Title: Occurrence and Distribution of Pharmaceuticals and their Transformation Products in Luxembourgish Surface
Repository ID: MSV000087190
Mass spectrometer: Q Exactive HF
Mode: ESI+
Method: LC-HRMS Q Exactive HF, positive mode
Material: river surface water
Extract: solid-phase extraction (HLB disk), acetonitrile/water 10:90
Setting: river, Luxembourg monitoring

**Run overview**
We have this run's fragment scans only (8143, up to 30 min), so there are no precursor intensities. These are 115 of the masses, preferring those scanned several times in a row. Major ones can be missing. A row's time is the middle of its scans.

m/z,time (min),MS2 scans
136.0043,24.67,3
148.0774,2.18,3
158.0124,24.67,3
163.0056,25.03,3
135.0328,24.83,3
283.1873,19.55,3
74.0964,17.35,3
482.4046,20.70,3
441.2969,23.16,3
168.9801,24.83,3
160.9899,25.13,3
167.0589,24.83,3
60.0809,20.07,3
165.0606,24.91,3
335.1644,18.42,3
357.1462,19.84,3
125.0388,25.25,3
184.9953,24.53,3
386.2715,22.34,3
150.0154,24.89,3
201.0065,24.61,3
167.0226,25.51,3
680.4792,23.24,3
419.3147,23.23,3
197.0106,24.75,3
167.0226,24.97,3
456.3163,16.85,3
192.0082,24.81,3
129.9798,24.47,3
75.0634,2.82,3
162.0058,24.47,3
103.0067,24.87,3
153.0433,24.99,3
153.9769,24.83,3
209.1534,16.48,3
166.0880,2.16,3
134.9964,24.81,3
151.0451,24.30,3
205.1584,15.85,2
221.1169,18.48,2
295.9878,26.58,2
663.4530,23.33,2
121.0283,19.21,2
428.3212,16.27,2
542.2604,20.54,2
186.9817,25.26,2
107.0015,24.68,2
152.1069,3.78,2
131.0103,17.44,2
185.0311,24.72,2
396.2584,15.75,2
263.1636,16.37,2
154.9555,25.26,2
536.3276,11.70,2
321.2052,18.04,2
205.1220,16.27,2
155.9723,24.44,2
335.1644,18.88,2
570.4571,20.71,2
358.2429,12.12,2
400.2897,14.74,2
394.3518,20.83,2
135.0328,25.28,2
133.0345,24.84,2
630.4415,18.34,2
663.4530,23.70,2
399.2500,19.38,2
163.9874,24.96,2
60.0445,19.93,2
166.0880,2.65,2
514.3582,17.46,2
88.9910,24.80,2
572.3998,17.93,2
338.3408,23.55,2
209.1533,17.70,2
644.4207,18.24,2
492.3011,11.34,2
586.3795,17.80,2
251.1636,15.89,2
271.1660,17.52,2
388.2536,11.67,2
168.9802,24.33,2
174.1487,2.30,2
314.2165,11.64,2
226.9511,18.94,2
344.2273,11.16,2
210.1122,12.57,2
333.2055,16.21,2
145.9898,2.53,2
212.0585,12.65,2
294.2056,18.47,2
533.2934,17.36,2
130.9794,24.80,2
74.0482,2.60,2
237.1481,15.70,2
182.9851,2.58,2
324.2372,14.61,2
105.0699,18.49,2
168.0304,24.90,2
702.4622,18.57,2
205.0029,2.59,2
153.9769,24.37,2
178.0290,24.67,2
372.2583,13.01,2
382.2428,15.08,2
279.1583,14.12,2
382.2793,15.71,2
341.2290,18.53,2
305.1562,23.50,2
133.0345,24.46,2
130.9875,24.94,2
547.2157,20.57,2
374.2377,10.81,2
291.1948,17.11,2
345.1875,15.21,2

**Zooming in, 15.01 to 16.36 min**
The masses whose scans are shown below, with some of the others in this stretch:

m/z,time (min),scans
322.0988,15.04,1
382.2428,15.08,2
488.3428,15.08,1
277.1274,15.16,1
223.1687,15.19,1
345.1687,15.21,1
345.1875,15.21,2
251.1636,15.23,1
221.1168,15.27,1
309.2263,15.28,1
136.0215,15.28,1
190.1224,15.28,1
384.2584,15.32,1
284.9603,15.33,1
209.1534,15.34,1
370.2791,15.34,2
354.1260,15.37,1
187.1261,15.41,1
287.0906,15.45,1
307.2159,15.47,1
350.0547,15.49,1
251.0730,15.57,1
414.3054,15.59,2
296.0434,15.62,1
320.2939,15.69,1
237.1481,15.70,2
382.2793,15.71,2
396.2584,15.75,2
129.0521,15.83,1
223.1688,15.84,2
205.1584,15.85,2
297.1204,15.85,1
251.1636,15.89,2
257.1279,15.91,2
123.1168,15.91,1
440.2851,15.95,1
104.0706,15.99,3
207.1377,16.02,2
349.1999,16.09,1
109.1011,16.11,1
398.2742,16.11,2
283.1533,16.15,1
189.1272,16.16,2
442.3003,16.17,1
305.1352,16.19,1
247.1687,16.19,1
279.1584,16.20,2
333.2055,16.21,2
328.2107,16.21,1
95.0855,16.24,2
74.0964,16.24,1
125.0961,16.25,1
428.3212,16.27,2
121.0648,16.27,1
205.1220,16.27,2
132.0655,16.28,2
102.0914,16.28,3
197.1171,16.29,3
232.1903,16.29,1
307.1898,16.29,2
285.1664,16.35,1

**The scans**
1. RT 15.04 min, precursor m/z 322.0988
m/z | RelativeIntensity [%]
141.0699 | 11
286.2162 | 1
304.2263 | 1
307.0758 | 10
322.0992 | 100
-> Tentative composition C20H17ClNO+. Confidence 0.52.
Annotated peaks:
  141.0699: C11H9+
  307.0758: C19H14ClNO+•
  322.0992: precursor

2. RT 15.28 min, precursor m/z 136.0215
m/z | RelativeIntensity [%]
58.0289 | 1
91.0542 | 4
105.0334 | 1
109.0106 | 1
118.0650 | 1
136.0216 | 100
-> Composition C7H6NS+; not identified further.

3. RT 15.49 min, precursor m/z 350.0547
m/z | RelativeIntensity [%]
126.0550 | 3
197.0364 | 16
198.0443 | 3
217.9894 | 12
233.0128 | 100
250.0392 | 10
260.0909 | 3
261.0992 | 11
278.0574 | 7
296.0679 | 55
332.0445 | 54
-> Precursor loses H2O to 332.0445. Candidate ion formulas, none certain: C14H18Cl2NO5+, score 0.29. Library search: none.

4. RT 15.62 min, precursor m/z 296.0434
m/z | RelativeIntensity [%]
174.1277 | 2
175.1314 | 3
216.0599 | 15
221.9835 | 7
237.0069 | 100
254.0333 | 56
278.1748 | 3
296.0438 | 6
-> Precursor loses C2H2O to 254.0333. Candidate ion formulas, none certain: C9H14NO8S+, score 0.34. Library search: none.

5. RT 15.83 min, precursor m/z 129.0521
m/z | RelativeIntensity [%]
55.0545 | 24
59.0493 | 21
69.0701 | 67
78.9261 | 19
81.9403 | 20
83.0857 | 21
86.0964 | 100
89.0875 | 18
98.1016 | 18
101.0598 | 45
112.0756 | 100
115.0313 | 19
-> Low-mass fragments fit 59.0493 C3H7O+. No confident formula. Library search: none.

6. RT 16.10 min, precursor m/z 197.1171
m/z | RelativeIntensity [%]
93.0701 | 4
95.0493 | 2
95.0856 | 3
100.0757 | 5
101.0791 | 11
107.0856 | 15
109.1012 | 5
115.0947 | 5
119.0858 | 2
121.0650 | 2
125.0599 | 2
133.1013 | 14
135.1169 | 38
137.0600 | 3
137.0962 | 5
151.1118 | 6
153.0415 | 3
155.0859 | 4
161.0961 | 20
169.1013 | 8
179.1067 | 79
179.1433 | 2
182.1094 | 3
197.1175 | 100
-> Neutral formula C11H16O3 ([M+H]+); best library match Loliolide, SMILES CC1(C)CC(O)CC2(C)OC(=O)C=C12.
Annotated peaks:
  93.0701: C7H9+
  95.0493: C6H7O+
  95.0856: C7H11+
  107.0856: C8H11+
  109.1012: C8H13+
  119.0858: C9H11+
  121.0650: C8H9O+
  133.1013: C10H13+
  135.1169: C10H15+
  137.0600: C8H9O2+
  137.0962: C9H13O+
  151.1118: C10H15O+
  161.0961: C11H13O+
  179.1067: C11H15O2+
  197.1175: precursor

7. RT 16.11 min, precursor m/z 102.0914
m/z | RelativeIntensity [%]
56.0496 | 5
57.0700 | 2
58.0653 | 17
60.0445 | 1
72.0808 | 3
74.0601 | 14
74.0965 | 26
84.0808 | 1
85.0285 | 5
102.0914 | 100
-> Composition C5H12NO+; not identified further. Confidence 1.00.
Annotated peaks:
  56.0496: C3H6N+
  57.0700: C4H9+
  58.0653: C3H8N+
  60.0445: C2H6NO+
  72.0808: C4H10N+
  74.0601: C3H8NO+
  74.0965: C4H12N+
  84.0808: C5H10N+
  102.0914: precursor

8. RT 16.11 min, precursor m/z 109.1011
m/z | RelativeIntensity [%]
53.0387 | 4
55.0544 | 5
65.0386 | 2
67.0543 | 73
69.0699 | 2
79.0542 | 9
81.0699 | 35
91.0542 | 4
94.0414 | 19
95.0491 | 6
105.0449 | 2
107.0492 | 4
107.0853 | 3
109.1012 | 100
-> Composition C8H13+; not identified further. May be an in-source fragment. Confidence 1.00.
Annotated peaks:
  53.0387: C4H5+
  55.0544: C4H7+
  67.0543: C5H7+
  79.0542: C6H7+
  81.0699: C6H9+
  109.1012: precursor

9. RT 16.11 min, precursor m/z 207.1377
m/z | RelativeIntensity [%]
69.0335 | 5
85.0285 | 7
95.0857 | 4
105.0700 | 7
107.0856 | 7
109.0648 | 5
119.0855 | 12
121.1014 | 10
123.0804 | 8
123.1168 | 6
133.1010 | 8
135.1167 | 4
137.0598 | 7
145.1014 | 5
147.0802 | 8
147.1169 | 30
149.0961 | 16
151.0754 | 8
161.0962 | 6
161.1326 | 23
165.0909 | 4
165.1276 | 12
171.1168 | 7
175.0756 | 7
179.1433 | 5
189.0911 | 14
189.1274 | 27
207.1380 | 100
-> Composition C13H19O2+; not identified further. Confidence 1.00.
Annotated peaks:
  69.0335: C4H5O+
  85.0285: C4H5O2+
  95.0857: C7H11+
  105.0700: C8H9+
  107.0856: C8H11+
  109.0648: C7H9O+
  119.0855: C9H11+
  121.1014: C9H13+
  123.0804: C8H11O+
  123.1168: C9H15+
  133.1010: C10H13+
  135.1167: C10H15+
  137.0598: C8H9O2+
  145.1014: C11H13+
  147.0802: C10H11O+
  147.1169: C11H15+
  149.0961: C10H13O+
  151.0754: C9H11O2+
  161.0962: C11H13O+
  161.1326: C12H17+
  165.0909: C10H13O2+
  165.1276: C11H17O+
  171.1168: C13H15+
  179.1433: C12H19O+
  189.1274: C13H17O+
  207.1380: precursor

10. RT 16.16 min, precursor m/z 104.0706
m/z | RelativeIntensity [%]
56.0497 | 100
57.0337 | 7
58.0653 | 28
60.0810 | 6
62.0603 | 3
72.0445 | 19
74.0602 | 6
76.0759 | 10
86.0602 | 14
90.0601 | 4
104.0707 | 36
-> Composition C4H10NO2+; not identified further. Confidence 1.00.
Annotated peaks:
  56.0497: C3H6N+
  57.0337: C3H5O+
  58.0653: C3H8N+
  60.0810: C3H10N+
  72.0445: C3H6NO+
  74.0602: C3H8NO+
  76.0759: C3H10NO+
  86.0602: C4H8NO+
  104.0707: precursor

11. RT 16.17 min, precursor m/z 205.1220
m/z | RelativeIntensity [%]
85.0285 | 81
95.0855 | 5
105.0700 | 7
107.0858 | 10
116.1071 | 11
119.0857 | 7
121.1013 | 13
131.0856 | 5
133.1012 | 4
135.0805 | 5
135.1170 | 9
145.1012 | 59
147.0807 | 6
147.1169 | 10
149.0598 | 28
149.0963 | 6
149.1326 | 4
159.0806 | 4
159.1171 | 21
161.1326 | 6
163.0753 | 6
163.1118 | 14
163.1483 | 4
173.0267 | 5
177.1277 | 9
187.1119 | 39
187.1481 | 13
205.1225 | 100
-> Composition C13H17O2+; not identified further. Confidence 1.00.
Annotated peaks:
  85.0285: C4H5O2+
  95.0855: C7H11+
  105.0700: C8H9+
  107.0858: C8H11+
  119.0857: C9H11+
  121.1013: C9H13+
  131.0856: C10H11+
  133.1012: C10H13+
  135.0805: C9H11O+
  135.1170: C10H15+
  145.1012: C11H13+
  147.0807: C10H11O+
  147.1169: C11H15+
  149.0598: C9H9O2+
  149.0963: C10H13O+
  149.1326: C11H17+
  159.0806: C11H11O+
  159.1171: C12H15+
  161.1326: C12H17+
  163.0753: C10H11O2+
  163.1118: C11H15O+
  177.1277: C12H17O+
  187.1119: C13H15O+
  205.1225: precursor

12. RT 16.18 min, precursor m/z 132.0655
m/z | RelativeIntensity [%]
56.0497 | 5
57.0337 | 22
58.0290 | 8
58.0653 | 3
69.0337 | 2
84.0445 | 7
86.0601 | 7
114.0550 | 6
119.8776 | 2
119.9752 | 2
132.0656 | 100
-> C5H10NO3+; most likely C5H9NO3 as [M+H]+. No structure assigned. Confidence 0.70.
Annotated peaks:
  56.0497: C3H6N+
  57.0337: C3H5O+
  58.0290: C2H4NO+
  58.0653: C3H8N+
  69.0337: C4H5O+
  84.0445: C4H6NO+
  86.0601: C4H8NO+
  114.0550: C5H8NO2+
  132.0656: precursor

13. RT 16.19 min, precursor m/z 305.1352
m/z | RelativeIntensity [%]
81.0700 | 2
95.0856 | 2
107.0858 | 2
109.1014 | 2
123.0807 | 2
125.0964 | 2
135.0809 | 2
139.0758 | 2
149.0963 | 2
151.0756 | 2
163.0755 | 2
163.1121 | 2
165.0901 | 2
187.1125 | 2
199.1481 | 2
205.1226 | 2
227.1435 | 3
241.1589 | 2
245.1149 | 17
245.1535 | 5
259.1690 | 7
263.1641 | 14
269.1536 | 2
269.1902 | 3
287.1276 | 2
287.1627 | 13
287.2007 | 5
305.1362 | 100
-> C15H22NaO5+; most likely C15H22O5 as [M+Na]+. No structure assigned.

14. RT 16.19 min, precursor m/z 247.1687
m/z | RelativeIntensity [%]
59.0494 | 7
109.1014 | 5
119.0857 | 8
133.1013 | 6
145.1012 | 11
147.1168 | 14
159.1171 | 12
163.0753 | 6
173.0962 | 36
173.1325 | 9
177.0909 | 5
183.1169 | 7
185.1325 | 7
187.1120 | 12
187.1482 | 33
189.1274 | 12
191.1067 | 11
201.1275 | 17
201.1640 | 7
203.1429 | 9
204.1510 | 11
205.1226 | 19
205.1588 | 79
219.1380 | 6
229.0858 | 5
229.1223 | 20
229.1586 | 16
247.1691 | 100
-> Composition C16H23O2+; not identified further. Confidence 0.99.
Annotated peaks:
  59.0494: C3H7O+
  109.1014: C8H13+
  119.0857: C9H11+
  133.1013: C10H13+
  145.1012: C11H13+
  147.1168: C11H15+
  159.1171: C12H15+
  163.0753: C10H11O2+
  173.0962: C12H13O+
  173.1325: C13H17+
  177.0909: C11H13O2+
  183.1169: C14H15+
  185.1325: C14H17+
  187.1120: C13H15O+
  187.1482: C14H19+
  189.1274: C13H17O+
  191.1067: C12H15O2+
  201.1275: C14H17O+
  201.1640: C15H21+
  203.1429: C14H19O+
  204.1510: C14H20O+•
  205.1226: C13H17O2+
  205.1588: C14H21O+
  219.1380: C14H19O2+
  229.1586: C16H21O+
  247.1691: precursor

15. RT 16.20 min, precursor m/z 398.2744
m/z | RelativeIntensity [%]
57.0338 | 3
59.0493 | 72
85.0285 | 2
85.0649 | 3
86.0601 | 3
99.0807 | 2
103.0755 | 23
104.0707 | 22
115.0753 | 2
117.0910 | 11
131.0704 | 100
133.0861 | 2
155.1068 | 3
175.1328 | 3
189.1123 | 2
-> Composition C18H40NO8+; not identified further. Confidence 1.00. Likely class: Organooxygen compounds.
Annotated peaks:
  59.0493: C3H7O+
  103.0755: C5H11O2+
  117.0910: C6H13O2+
  131.0704: C6H11O3+

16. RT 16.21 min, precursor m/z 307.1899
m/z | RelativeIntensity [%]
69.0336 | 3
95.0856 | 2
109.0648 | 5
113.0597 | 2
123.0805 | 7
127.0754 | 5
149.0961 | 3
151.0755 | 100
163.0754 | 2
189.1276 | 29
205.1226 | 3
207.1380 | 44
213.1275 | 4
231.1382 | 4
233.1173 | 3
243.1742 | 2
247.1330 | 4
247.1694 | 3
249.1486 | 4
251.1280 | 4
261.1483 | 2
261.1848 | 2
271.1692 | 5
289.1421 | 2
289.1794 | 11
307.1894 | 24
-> Composition C18H27O4+; not identified further. Confidence 1.00.
Annotated peaks:
  109.0648: C7H9O+
  123.0805: C8H11O+
  127.0754: C7H11O2+
  151.0755: C9H11O2+
  189.1276: C13H17O+
  207.1380: C13H19O2+
  247.1330: C15H19O3+
  249.1486: C15H21O3+
  271.1692: C18H23O2+
  289.1794: C18H25O3+
  307.1894: precursor

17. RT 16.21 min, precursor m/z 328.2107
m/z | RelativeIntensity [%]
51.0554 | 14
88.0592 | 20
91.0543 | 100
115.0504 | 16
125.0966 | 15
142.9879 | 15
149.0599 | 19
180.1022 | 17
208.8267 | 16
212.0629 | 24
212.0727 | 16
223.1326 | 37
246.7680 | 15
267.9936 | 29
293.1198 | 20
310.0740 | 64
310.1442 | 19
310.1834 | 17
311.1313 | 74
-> Low-mass fragments fit 125.0966 C8H13O+, 115.0504 C4H7N2O2+, 91.0543 C7H7+. Possible markers: 91.0543 (benzyl or tropylium). No confident formula. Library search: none.

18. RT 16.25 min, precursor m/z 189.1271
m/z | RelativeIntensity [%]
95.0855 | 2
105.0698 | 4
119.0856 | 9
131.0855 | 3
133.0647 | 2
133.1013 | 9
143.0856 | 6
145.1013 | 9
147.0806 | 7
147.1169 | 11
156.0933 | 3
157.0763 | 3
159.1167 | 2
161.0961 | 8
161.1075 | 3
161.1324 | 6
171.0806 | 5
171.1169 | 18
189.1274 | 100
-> Composition C13H17O+; not identified further. Confidence 1.00.
Annotated peaks:
  95.0855: C7H11+
  105.0698: C8H9+
  119.0856: C9H11+
  131.0855: C10H11+
  133.0647: C9H9O+
  133.1013: C10H13+
  143.0856: C11H11+
  145.1013: C11H13+
  147.0806: C10H11O+
  147.1169: C11H15+
  156.0933: C12H12+•
  159.1167: C12H15+
  161.0961: C11H13O+
  161.1324: C12H17+
  171.1169: C13H15+
  189.1274: precursor

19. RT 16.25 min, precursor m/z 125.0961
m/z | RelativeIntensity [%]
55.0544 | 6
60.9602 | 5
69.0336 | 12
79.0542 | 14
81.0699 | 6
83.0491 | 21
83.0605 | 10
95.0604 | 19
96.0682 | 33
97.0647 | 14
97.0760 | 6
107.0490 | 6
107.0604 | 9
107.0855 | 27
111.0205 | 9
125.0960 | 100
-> Composition C8H13O+; not identified further. Confidence 1.00.
Annotated peaks:
  55.0544: C4H7+
  69.0336: C4H5O+
  79.0542: C6H7+
  81.0699: C6H9+
  83.0491: C5H7O+
  97.0647: C6H9O+
  107.0855: C8H11+
  125.0960: precursor

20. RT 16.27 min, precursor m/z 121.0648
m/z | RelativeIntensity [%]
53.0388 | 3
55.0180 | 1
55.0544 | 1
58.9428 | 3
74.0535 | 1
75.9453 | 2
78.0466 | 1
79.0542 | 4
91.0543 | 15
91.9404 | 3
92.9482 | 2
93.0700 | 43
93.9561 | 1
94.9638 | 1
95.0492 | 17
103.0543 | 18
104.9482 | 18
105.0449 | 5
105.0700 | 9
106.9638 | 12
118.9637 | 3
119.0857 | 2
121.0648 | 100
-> Composition C8H9O+; not identified further. May be an in-source fragment. Confidence 1.00.
Annotated peaks:
  53.0388: C4H5+
  79.0542: C6H7+
  91.0543: C7H7+
  93.0700: C7H9+
  95.0492: C6H7O+
  103.0543: C8H7+
  121.0648: precursor

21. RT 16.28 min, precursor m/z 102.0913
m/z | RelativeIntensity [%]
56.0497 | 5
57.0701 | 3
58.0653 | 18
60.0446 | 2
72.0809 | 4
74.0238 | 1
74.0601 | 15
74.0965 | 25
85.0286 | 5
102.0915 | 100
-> Composition C5H12NO+; not identified further. Confidence 1.00.
Annotated peaks:
  56.0497: C3H6N+
  57.0701: C4H9+
  58.0653: C3H8N+
  60.0446: C2H6NO+
  72.0809: C4H10N+
  74.0601: C3H8NO+
  74.0965: C4H12N+
  102.0915: precursor

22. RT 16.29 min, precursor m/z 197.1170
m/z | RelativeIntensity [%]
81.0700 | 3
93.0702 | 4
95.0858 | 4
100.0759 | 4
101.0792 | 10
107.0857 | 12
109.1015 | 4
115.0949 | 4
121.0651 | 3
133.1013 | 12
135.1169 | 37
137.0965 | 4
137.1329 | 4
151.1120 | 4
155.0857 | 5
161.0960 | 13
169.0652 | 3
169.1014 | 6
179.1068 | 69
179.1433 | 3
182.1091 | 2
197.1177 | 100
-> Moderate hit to Loliolide, CC1(C)CC(O)CC2(C)OC(=O)C=C12; C11H16O3 as [M+H]+. The formula is firmer than the structure.
Annotated peaks:
  81.0700: C6H9+
  93.0702: C7H9+
  95.0858: C7H11+
  107.0857: C8H11+
  109.1015: C8H13+
  121.0651: C8H9O+
  133.1013: C10H13+
  135.1169: C10H15+
  137.0965: C9H13O+
  151.1120: C10H15O+
  161.0960: C11H13O+
  179.1068: C11H15O2+
  197.1177: precursor

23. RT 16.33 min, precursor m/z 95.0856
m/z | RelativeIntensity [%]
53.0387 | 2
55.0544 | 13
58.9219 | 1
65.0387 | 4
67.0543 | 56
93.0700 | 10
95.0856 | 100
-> Composition C7H11+; not identified further. Confidence 1.00.
Annotated peaks:
  55.0544: C4H7+
  65.0387: C5H5+
  67.0543: C5H7+
  95.0856: precursor

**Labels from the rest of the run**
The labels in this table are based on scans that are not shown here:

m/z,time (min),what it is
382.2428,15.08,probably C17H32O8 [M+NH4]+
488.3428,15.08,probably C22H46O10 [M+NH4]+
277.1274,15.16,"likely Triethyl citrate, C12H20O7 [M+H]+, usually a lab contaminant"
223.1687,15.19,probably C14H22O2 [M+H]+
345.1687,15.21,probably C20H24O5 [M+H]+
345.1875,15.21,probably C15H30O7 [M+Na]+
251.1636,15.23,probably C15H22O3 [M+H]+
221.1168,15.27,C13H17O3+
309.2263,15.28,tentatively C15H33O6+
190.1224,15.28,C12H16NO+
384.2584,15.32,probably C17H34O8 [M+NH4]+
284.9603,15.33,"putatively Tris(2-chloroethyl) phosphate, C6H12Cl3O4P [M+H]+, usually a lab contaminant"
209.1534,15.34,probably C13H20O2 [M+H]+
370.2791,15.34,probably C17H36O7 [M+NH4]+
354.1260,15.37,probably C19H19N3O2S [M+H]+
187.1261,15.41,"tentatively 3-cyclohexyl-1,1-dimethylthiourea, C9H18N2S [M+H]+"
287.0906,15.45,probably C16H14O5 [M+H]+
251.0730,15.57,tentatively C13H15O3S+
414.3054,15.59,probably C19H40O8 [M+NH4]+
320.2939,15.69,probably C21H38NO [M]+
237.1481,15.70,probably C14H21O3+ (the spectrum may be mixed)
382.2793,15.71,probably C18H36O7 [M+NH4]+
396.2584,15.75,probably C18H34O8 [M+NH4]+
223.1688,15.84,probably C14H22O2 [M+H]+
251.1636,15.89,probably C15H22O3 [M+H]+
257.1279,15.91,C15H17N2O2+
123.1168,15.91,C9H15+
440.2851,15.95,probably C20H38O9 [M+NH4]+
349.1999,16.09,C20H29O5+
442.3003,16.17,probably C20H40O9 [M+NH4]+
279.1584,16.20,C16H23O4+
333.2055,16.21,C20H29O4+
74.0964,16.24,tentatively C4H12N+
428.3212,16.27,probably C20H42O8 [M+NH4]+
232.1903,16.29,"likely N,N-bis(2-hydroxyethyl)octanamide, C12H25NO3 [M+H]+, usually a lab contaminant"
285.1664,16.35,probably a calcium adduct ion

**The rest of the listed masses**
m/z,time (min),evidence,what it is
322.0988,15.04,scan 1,tentatively C20H17ClNO+
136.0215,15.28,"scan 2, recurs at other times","probably C7H6NS+ (perhaps background, or a peak's tail)"
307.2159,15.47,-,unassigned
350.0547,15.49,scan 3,unassigned
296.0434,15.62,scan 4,unassigned
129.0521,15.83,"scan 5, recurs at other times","unassigned (perhaps background, or a peak's tail)"
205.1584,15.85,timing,probably [M+H-H2O]+ of the molecule that gives 223.1688 (C14H22O2)
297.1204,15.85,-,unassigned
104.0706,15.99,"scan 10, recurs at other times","C4H10NO2+ (perhaps background, or a peak's tail)"
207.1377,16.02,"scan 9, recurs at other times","C13H19O2+ (perhaps background, or a peak's tail)"
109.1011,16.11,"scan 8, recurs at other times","C8H13+ (perhaps background, or a peak's tail)"
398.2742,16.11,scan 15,C18H40NO8+
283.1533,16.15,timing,probably [M+H]+ of the molecule that gives 305.1352 (C15H22O5)
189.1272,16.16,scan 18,C13H17O+
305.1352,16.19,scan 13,probably C15H22O5 [M+Na]+
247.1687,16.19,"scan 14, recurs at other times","C16H23O2+ (perhaps background, or a peak's tail)"
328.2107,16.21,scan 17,unassigned
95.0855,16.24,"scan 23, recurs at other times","C7H11+ (perhaps background, or a peak's tail)"
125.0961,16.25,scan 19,C8H13O+
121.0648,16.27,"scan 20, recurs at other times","C8H9O+ (perhaps background, or a peak's tail)"
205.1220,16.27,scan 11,C13H17O2+
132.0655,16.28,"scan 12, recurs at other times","probably C5H9NO3 [M+H]+ (perhaps background, or a peak's tail)"
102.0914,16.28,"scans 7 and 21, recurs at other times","C5H12NO+ (perhaps background, or a peak's tail)"
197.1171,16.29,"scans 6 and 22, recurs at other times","putatively Loliolide, C11H16O3 [M+H]+ (perhaps background, or a peak's tail)"
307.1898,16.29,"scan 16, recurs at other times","C18H27O4+ (perhaps background, or a peak's tail)"

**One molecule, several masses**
- At 15.84 min, 2 masses probably come from one molecule, C14H22O2: 223.1688 [M+H]+ and 205.1584 [M+H-H2O]+.
- At 16.19 min, 2 masses probably come from one molecule, C15H22O5: 305.1352 [M+Na]+ and 283.1533 [M+H]+.